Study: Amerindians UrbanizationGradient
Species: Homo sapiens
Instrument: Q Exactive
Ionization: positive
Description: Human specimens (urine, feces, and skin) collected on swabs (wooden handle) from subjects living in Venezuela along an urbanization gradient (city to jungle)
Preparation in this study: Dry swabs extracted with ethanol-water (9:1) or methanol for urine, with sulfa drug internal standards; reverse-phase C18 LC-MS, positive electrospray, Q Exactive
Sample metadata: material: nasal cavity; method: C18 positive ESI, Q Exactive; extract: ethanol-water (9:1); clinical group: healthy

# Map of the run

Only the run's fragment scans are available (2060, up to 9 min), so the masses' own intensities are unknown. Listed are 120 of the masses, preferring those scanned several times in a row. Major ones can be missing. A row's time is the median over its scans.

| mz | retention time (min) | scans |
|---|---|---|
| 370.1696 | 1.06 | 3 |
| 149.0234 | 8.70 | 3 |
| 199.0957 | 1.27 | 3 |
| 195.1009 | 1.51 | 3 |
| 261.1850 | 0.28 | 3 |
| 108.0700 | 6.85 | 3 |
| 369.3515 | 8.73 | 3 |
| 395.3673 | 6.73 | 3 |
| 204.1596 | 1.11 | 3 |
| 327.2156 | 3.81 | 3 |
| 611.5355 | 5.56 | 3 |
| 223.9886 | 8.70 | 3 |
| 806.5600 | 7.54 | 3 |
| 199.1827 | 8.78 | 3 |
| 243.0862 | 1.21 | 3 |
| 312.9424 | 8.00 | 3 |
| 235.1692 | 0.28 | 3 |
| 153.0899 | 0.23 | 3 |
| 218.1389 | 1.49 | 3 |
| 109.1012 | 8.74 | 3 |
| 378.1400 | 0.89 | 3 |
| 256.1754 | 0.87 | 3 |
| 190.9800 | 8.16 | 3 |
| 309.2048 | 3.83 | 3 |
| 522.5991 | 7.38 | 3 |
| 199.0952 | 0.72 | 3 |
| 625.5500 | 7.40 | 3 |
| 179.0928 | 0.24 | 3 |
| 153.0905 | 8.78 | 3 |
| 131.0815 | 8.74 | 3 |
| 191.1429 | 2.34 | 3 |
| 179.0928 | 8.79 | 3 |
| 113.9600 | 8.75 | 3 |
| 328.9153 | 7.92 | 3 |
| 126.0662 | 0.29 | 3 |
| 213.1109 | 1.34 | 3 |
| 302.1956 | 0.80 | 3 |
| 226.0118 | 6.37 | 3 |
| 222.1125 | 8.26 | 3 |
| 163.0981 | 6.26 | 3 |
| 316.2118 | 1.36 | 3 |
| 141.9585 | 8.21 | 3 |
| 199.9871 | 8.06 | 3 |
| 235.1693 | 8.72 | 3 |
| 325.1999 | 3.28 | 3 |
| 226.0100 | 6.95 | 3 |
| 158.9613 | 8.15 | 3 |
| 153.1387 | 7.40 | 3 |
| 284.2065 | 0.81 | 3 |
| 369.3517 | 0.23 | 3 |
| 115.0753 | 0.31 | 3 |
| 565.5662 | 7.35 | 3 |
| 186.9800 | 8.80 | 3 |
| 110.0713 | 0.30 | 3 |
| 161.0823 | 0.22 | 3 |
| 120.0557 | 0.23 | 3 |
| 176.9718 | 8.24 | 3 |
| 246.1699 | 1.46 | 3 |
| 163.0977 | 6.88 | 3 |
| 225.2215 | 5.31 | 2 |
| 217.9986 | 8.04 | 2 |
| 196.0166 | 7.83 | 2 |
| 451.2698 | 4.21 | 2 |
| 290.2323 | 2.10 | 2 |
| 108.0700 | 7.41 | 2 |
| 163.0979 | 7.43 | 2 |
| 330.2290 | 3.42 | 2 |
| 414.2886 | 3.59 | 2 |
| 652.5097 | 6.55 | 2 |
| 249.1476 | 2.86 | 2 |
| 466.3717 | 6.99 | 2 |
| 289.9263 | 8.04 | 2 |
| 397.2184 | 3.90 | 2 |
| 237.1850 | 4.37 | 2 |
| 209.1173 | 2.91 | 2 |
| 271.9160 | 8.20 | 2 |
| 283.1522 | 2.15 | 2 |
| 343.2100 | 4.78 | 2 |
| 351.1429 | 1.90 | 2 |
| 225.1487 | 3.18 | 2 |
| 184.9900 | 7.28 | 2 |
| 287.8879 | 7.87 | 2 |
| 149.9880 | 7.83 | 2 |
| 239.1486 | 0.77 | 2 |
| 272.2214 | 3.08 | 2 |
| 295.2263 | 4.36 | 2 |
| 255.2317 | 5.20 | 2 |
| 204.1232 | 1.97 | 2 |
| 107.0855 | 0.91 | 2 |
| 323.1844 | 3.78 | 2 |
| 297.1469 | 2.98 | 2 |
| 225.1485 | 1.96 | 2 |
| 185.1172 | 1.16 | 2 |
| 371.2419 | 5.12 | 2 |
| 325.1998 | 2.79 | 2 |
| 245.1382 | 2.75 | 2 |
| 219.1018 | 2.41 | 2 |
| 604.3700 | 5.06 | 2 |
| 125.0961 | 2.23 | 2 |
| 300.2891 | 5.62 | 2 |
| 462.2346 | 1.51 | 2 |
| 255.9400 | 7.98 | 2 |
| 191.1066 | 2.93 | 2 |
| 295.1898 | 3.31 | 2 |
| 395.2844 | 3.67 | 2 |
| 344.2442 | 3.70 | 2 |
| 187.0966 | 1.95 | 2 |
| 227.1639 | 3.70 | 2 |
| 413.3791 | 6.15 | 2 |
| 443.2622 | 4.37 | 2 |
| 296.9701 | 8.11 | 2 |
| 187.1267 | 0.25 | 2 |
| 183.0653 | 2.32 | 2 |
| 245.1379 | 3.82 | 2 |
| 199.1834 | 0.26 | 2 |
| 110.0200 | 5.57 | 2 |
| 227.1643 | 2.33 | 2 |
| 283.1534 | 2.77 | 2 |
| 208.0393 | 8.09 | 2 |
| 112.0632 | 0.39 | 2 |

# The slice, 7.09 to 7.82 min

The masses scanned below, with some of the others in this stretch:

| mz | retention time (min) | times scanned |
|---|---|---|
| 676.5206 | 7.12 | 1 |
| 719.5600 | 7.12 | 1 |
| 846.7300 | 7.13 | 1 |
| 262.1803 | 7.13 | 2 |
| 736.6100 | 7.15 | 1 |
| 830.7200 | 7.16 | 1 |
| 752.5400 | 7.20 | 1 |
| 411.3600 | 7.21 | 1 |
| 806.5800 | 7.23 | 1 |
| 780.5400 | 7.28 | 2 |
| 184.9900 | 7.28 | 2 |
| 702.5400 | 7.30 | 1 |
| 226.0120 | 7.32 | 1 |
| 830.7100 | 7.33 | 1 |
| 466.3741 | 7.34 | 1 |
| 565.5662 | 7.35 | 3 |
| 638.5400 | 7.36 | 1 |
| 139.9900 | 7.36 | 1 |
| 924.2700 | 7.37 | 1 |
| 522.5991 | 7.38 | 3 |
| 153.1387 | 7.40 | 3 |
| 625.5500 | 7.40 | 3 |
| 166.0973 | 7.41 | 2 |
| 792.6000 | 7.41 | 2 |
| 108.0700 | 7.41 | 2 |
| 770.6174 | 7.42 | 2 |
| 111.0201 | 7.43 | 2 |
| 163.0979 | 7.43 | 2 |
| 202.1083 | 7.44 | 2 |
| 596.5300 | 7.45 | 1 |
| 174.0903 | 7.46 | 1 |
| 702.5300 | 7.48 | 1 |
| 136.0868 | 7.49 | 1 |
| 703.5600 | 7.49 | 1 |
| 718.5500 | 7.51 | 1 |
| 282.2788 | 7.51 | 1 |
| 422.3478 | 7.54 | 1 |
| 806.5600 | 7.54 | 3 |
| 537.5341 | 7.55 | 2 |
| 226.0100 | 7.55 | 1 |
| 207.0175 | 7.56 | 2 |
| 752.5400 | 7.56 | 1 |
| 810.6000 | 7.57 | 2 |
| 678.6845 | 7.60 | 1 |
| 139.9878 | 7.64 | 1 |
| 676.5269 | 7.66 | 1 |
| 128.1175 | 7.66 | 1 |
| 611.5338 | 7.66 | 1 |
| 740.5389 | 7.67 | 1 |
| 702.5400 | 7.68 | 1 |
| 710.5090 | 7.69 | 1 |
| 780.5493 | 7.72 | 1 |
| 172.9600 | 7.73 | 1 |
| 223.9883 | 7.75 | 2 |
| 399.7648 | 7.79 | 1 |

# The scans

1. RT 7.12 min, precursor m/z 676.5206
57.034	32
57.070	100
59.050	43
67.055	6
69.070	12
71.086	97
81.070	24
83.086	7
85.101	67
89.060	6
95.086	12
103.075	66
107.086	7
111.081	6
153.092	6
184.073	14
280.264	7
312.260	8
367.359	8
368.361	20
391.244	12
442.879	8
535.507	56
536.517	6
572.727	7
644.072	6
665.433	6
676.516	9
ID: By mass alone: 153.092 C9H13O2+, 111.081 C7H11O+, 107.086 C8H11+, 95.086 C7H11+, 89.060 C4H9O2+, 85.101 C6H13+, 83.086 C6H11+, 81.070 C6H9+, 71.086 C5H11+, 69.070 C5H9+, 67.055 C5H7+, 59.050 C3H7O+, 57.070 C4H9+, 57.034 C3H5O+.

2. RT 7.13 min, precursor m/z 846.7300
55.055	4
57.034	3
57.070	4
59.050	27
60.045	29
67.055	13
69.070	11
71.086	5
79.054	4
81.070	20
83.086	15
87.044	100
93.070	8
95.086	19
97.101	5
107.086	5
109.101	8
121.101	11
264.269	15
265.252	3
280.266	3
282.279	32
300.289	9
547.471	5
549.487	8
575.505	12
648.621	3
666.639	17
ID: By mass alone: 109.101 C8H13+, 95.086 C7H11+, 93.070 C7H9+, 87.044 C4H7O2+, 83.086 C6H11+, 81.070 C6H9+, 71.086 C5H11+, 69.070 C5H9+, 67.055 C5H7+, 60.045 C2H6NO+, 59.050 C3H7O+.

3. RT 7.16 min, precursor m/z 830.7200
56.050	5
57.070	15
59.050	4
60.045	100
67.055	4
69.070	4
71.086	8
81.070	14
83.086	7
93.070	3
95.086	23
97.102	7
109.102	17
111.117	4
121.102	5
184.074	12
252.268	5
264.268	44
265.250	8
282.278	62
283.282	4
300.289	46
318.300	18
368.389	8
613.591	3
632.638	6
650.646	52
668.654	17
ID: Best ion formula, uncertain: C52H96NO6+. This spectrum alone may not be enough to confirm it.
Peak assignments:
- 668.654 C42H86NO4+
- 650.646 C42H84NO3+
- 632.638 C42H82NO2+
- 368.389 C24H50NO+
- 318.300 C18H40NO3+
- 300.289 C18H38NO2+
- 282.278 C18H36NO+
- 264.268 C18H34N+
- 252.268 C17H34N+
- 111.117 C8H15+
- 109.102 C8H13+
- 97.102 C7H13+
- 95.086 C7H11+
- 83.086 C6H11+
- 81.070 C6H9+
- 71.086 C5H11+
- 67.055 C5H7+
- 59.050 C3H7O+
- 57.070 C4H9+

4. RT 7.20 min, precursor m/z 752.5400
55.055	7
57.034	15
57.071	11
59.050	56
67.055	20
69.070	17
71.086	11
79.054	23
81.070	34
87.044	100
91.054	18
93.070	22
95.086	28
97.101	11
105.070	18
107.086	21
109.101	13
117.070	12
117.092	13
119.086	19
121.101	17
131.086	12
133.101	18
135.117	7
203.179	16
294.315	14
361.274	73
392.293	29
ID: By mass alone: 135.117 C10H15+, 131.086 C10H11+, 119.086 C9H11+, 117.092 C6H13O2+, 117.070 C9H9+, 109.101 C8H13+, 107.086 C8H11+, 105.070 C8H9+, 97.101 C7H13+, 95.086 C7H11+, 93.070 C7H9+, 91.054 C7H7+, 87.044 C4H7O2+, 81.070 C6H9+, 79.054 C6H7+, 71.086 C5H11+, 69.070 C5H9+, 67.055 C5H7+, 59.050 C3H7O+, 57.071 C4H9+, 57.034 C3H5O+, 55.055 C4H7+. Often a marker: 91.054 (benzyl or tropylium); isomers are possible. Tentative formulas, best first: C39H79NO10P+, score 0.20.

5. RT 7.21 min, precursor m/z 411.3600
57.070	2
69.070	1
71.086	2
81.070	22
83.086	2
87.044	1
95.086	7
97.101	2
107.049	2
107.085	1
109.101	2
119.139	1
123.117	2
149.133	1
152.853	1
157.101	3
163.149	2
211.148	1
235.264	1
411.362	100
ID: Ion C29H47O+, likely [M+H]+ of C29H46O; structure open.
Possible structures (probability):
- Stigmasta-3,5-dien-7-one, CCC(CCC(C)C1CCC2C3C(=O)C=C4C=CCCC4(C)C3CCC12C)C(C)C as [M+H]+, p=0.32
- CCC(CCC(C)C1CCC2C3C(=O)C=C4CC(O)CCC4(C)C3CCC12C)C(C)C as [M+H-H2O]+, p=0.06
- Stigmasta-4,6-dien-3-one, CCC(CCC(C)C1CCC2C3C=CC4=CC(=O)CCC4(C)C3CCC12C)C(C)C as [M+H]+, p=0.04
- something else, p=0.58
Peak assignments:
- 411.362 C29H47O+ precursor
- 211.148 C16H19+
- 163.149 C12H19+
- 157.101 C12H13+
- 149.133 C11H17+
- 123.117 C9H15+
- 109.101 C8H13+
- 107.085 C8H11+
- 107.049 C7H7O+
- 97.101 C7H13+
- 95.086 C7H11+
- 83.086 C6H11+
- 81.070 C6H9+
- 71.086 C5H11+
- 69.070 C5H9+
- 57.070 C4H9+

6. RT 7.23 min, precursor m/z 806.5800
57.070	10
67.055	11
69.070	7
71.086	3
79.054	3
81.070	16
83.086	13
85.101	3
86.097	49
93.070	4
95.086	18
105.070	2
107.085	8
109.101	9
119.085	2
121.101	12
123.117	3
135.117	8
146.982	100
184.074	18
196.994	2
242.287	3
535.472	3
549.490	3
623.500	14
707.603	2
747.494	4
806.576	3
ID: By mass alone: 135.117 C10H15+, 109.101 C8H13+, 107.085 C8H11+, 95.086 C7H11+, 86.097 C5H12N+, 83.086 C6H11+, 81.070 C6H9+, 69.070 C5H9+, 67.055 C5H7+, 57.070 C4H9+.

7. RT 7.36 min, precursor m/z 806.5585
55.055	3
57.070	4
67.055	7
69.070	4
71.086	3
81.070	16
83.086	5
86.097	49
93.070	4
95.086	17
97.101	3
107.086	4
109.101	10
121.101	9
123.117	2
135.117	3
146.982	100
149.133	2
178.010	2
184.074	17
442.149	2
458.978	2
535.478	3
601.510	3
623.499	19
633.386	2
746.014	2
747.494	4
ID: By mass alone: 109.101 C8H13+, 95.086 C7H11+, 86.097 C5H12N+, 81.070 C6H9+, 67.055 C5H7+.

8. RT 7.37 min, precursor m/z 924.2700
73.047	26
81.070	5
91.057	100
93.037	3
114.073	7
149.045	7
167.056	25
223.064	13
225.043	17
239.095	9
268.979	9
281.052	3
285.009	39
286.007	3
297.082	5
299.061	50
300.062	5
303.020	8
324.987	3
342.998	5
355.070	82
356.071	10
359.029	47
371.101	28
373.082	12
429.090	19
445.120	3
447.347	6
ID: Reads as siloxane background ion.

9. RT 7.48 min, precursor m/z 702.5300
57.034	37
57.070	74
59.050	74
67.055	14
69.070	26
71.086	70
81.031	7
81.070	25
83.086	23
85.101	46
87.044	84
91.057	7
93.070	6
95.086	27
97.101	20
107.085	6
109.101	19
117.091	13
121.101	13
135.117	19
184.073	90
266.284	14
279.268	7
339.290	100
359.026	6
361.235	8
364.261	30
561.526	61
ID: By mass alone: 135.117 C10H15+, 109.101 C8H13+, 107.085 C8H11+, 97.101 C7H13+, 95.086 C7H11+, 93.070 C7H9+, 87.044 C4H7O2+, 85.101 C6H13+, 83.086 C6H11+, 81.070 C6H9+, 71.086 C5H11+, 69.070 C5H9+, 67.055 C5H7+, 59.050 C3H7O+, 57.070 C4H9+, 57.034 C3H5O+.

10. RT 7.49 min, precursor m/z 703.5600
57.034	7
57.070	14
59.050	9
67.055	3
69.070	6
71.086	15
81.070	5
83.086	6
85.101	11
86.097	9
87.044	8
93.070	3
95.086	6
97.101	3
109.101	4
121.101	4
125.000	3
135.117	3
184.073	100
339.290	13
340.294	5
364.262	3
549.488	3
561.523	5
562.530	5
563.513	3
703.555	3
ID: By mass alone: 95.086 C7H11+, 87.044 C4H7O2+, 86.097 C5H12N+, 85.101 C6H13+, 83.086 C6H11+, 81.070 C6H9+, 71.086 C5H11+, 69.070 C5H9+, 59.050 C3H7O+, 57.070 C4H9+, 57.034 C3H5O+.

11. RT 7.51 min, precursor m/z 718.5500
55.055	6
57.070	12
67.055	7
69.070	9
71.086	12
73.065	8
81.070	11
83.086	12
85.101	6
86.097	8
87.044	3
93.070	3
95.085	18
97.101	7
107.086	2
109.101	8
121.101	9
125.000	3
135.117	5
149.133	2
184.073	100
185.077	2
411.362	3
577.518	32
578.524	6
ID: By mass alone: 135.117 C10H15+, 109.101 C8H13+, 97.101 C7H13+, 95.085 C7H11+, 86.097 C5H12N+, 85.101 C6H13+, 83.086 C6H11+, 81.070 C6H9+, 73.065 C4H9O+, 71.086 C5H11+, 69.070 C5H9+, 67.055 C5H7+, 57.070 C4H9+, 55.055 C4H7+.

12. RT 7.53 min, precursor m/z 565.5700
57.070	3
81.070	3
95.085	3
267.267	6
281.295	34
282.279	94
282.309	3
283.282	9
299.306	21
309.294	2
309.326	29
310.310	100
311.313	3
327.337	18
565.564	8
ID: [M+H]+ of C36H72N2O2; probably N-[2-(hexadecanoylamino)ethyl]octadecanamide, CCCCCCCCCCCCCCCCCC(=O)NCCNC(=O)CCCCCCCCCCCCCCC or a near isomer.
Peak assignments:
- 565.564 C36H73N2O2+ precursor
- 327.337 C20H43N2O+
- 310.310 C20H40NO+
- 309.326 C20H41N2+
- 299.306 C18H39N2O+
- 282.279 C18H36NO+
- 281.295 C18H37N2+
- 267.267 C18H35O+

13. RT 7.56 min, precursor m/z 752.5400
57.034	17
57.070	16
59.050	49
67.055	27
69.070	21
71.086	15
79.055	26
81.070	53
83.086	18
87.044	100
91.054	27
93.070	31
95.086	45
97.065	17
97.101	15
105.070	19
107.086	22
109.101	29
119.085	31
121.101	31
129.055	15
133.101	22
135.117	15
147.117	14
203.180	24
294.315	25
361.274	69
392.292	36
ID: By mass alone: 147.117 C11H15+, 135.117 C10H15+, 119.085 C9H11+, 109.101 C8H13+, 107.086 C8H11+, 105.070 C8H9+, 97.101 C7H13+, 95.086 C7H11+, 93.070 C7H9+, 91.054 C7H7+, 87.044 C4H7O2+, 83.086 C6H11+, 81.070 C6H9+, 79.055 C6H7+, 71.086 C5H11+, 69.070 C5H9+, 67.055 C5H7+, 59.050 C3H7O+, 57.070 C4H9+, 57.034 C3H5O+. Often a marker: 91.054 (benzyl or tropylium); isomers are possible. Tentative formulas, best first: C39H79NO10P+, score 0.21.

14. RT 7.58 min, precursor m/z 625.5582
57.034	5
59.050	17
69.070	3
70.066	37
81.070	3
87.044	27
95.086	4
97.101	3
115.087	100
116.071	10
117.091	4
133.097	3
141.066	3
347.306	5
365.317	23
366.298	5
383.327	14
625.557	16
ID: By mass alone: 116.071 C5H10NO2+, 115.087 C5H11N2O+, 87.044 C4H7O2+, 70.066 C4H8N+, 59.050 C3H7O+. Often a marker: 70.066 (proline immonium); isomers are possible.

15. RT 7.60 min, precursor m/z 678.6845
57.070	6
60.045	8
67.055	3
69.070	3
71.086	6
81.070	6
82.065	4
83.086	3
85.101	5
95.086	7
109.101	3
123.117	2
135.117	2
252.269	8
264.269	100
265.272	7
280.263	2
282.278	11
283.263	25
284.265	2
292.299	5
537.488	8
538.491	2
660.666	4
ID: By mass alone: 95.086 C7H11+, 81.070 C6H9+, 71.086 C5H11+, 60.045 C2H6NO+, 57.070 C4H9+. Tentative formulas, best first: C43H88N3O2+, score 0.09.

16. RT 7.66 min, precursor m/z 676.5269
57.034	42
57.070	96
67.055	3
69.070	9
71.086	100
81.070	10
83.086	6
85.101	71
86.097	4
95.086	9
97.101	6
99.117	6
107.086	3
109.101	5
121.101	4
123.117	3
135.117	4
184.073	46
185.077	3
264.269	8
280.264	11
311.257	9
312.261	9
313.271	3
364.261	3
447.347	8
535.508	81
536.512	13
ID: Best ion formula, uncertain: C37H75NO7P+.
Peak assignments:
- 535.508 C35H67O3+
- 311.257 C19H35O3+
- 280.264 C18H34NO+
- 264.269 C18H34N+
- 184.073 C5H15NO4P+
- 135.117 C10H15+
- 109.101 C8H13+
- 99.117 C7H15+
- 97.101 C7H13+
- 95.086 C7H11+
- 85.101 C6H13+
- 83.086 C6H11+
- 81.070 C6H9+
- 71.086 C5H11+
- 69.070 C5H9+
- 57.070 C4H9+
- 57.034 C3H5O+

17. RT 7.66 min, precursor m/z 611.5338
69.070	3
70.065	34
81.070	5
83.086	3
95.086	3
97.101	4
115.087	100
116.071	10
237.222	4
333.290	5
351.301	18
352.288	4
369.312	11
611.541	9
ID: Tentatively 5-amino-2-(9-tridecanoyloxyoctadecanoylamino)pentanoic acid, CCCCCCCCCCCCC(=O)OC(CCCCCCCCC)CCCCCCCC(=O)NC(CCCN)C(=O)O or a related isomer (C36H70N2O5, [M+H]+).
Peak assignments:
- 611.541 C36H71N2O5+ precursor
- 369.312 C21H41N2O3+
- 351.301 C21H39N2O2+
- 333.290 C21H37N2O+
- 116.071 C5H10NO2+
- 115.087 C5H11N2O+
- 81.070 C6H9+
- 70.065 C4H8N+

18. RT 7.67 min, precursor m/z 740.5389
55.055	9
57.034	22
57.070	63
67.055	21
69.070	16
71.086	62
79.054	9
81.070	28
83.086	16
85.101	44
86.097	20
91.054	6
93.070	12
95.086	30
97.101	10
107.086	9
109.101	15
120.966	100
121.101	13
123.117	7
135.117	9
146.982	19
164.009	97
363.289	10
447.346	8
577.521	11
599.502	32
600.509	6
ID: By mass alone: 135.117 C10H15+, 123.117 C9H15+, 109.101 C8H13+, 107.086 C8H11+, 97.101 C7H13+, 95.086 C7H11+, 93.070 C7H9+, 91.054 C7H7+, 86.097 C5H12N+, 85.101 C6H13+, 83.086 C6H11+, 81.070 C6H9+, 79.054 C6H7+, 71.086 C5H11+, 69.070 C5H9+, 67.055 C5H7+, 57.070 C4H9+, 57.034 C3H5O+, 55.055 C4H7+.

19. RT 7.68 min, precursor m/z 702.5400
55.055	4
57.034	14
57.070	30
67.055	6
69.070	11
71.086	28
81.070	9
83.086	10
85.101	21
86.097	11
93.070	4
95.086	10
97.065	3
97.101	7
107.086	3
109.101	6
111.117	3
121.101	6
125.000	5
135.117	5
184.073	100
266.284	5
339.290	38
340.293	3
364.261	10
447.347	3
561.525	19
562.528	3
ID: The ion is C39H77NO7P+. A better scan would help confirm this.
Peak assignments:
- 561.525 C37H69O3+
- 364.261 C18H39NO4P+
- 339.290 C21H39O3+
- 266.284 C18H36N+
- 184.073 C5H15NO4P+
- 135.117 C10H15+
- 125.000 C2H6O4P+
- 109.101 C8H13+
- 97.101 C7H13+
- 95.086 C7H11+
- 86.097 C5H12N+
- 85.101 C6H13+
- 83.086 C6H11+
- 81.070 C6H9+
- 71.086 C5H11+
- 69.070 C5H9+
- 67.055 C5H7+
- 57.070 C4H9+
- 57.034 C3H5O+
- 55.055 C4H7+

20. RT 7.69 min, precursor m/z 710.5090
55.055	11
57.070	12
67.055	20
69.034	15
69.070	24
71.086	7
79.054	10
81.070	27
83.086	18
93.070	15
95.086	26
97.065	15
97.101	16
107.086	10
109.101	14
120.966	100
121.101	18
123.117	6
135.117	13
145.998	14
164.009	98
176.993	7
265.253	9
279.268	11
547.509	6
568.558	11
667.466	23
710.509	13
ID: Best ion formula, uncertain: C38H74NNaO7P+.
Peak assignments:
- 710.509 C38H74NNaO7P+ precursor
- 667.466 C36H69NaO7P+
- 265.253 C18H33O+
- 176.993 C3H7NaO5P+
- 164.009 C2H8NNaO4P+
- 145.998 C2H6NNaO3P+
- 135.117 C10H15+
- 123.117 C9H15+
- 109.101 C8H13+
- 107.086 C8H11+
- 97.101 C7H13+
- 97.065 C6H9O+
- 95.086 C7H11+
- 93.070 C7H9+
- 83.086 C6H11+
- 81.070 C6H9+
- 79.054 C6H7+
- 71.086 C5H11+
- 69.070 C5H9+
- 69.034 C4H5O+
- 67.055 C5H7+
- 57.070 C4H9+
- 55.055 C4H7+

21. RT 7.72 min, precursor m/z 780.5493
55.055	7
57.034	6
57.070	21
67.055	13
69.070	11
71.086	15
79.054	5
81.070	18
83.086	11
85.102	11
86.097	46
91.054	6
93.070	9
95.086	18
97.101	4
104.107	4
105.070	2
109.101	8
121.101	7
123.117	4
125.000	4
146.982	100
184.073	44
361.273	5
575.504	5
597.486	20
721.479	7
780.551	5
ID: Best ion formula, uncertain: C44H79NO8P+.
Peak assignments:
- 780.551 C44H79NO8P+ precursor
- 721.479 C41H70O8P+
- 575.504 C37H67O4+
- 361.273 C23H37O3+
- 184.073 C5H15NO4P+
- 125.000 C2H6O4P+
- 123.117 C9H15+
- 109.101 C8H13+
- 97.101 C7H13+
- 95.086 C7H11+
- 93.070 C7H9+
- 91.054 C7H7+
- 86.097 C5H12N+
- 85.102 C6H13+
- 83.086 C6H11+
- 81.070 C6H9+
- 79.054 C6H7+
- 71.086 C5H11+
- 69.070 C5H9+
- 67.055 C5H7+
- 57.070 C4H9+
- 57.034 C3H5O+
- 55.055 C4H7+

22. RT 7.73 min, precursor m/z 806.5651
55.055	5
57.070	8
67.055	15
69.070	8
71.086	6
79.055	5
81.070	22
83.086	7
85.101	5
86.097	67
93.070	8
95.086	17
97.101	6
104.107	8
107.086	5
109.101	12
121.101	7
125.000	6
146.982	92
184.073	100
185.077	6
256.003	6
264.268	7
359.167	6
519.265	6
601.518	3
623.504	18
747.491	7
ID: Best ion formula, uncertain: C44H82NNaO8P+. Likely class: Glycerophospholipids.
Peak assignments:
- 747.491 C41H73NaO8P+
- 146.982 C2H5NaO4P+
- 109.101 C8H13+
- 107.086 C8H11+
- 104.107 C5H14NO+
- 97.101 C7H13+
- 95.086 C7H11+
- 93.070 C7H9+
- 86.097 C5H12N+
- 85.101 C6H13+
- 83.086 C6H11+
- 81.070 C6H9+
- 79.055 C6H7+
- 71.086 C5H11+
- 69.070 C5H9+
- 67.055 C5H7+
- 57.070 C4H9+
- 55.055 C4H7+

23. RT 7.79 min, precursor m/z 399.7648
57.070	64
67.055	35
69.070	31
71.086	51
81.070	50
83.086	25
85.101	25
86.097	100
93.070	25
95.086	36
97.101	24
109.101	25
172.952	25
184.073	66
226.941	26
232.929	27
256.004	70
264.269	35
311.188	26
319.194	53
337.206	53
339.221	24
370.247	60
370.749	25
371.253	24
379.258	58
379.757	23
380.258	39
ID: By mass alone: 109.101 C8H13+, 97.101 C7H13+, 95.086 C7H11+, 93.070 C7H9+, 86.097 C5H12N+, 85.101 C6H13+, 83.086 C6H11+, 81.070 C6H9+, 71.086 C5H11+, 69.070 C5H9+, 67.055 C5H7+, 57.070 C4H9+.

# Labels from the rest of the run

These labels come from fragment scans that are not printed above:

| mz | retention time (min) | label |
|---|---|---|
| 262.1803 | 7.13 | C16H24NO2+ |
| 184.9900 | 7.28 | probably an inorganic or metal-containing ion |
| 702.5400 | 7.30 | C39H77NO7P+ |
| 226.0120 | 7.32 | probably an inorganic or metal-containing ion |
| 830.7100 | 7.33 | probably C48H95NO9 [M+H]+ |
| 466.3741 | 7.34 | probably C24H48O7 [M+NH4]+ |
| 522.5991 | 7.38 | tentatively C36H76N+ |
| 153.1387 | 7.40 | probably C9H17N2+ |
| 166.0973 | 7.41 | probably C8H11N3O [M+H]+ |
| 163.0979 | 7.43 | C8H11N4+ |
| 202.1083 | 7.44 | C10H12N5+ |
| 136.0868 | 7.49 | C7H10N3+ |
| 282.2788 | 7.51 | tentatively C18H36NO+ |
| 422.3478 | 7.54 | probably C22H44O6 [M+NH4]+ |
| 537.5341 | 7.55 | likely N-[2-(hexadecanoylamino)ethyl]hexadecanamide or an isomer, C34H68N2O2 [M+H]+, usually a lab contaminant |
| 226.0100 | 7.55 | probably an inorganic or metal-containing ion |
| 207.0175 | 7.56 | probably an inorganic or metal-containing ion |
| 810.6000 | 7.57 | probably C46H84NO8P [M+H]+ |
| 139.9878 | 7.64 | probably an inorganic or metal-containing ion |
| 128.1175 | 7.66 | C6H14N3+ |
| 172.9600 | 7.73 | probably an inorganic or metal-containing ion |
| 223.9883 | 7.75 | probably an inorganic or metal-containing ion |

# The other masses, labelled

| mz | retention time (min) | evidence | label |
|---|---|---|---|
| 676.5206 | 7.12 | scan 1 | no label |
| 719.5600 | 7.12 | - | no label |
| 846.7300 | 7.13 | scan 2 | no label |
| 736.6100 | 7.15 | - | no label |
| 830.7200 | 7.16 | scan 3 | tentatively C52H96NO6+ |
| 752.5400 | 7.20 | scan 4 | no label |
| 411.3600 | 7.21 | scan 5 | probably C29H46O [M+H]+ |
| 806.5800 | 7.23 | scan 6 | no label |
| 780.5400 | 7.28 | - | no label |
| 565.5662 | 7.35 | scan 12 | likely N-[2-(hexadecanoylamino)ethyl]octadecanamide or an isomer, C36H72N2O2 [M+H]+, usually a lab contaminant |
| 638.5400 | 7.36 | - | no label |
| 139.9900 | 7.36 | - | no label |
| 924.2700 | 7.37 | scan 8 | probably a siloxane background ion |
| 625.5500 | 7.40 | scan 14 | no label |
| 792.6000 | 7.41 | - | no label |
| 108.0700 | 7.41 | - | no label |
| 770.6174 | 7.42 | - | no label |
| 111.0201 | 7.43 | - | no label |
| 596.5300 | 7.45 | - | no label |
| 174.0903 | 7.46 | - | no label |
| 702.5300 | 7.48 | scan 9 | no label |
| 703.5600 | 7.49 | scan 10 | no label |
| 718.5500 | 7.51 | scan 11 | no label |
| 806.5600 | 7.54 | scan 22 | tentatively C44H82NNaO8P+ |
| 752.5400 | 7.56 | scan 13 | no label |
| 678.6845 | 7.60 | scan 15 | no label |
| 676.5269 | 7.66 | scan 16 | tentatively C37H75NO7P+ |
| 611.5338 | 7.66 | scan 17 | tentatively 5-amino-2-(9-tridecanoyloxyoctadecanoylamino)pentanoic acid or an isomer, C36H70N2O5 [M+H]+ |
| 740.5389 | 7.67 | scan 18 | no label |
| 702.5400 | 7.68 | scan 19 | probably C39H77NO7P+ |
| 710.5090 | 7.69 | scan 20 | tentatively C38H74NNaO7P+ |
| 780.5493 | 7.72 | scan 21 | tentatively C44H79NO8P+ |
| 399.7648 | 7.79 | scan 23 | no label |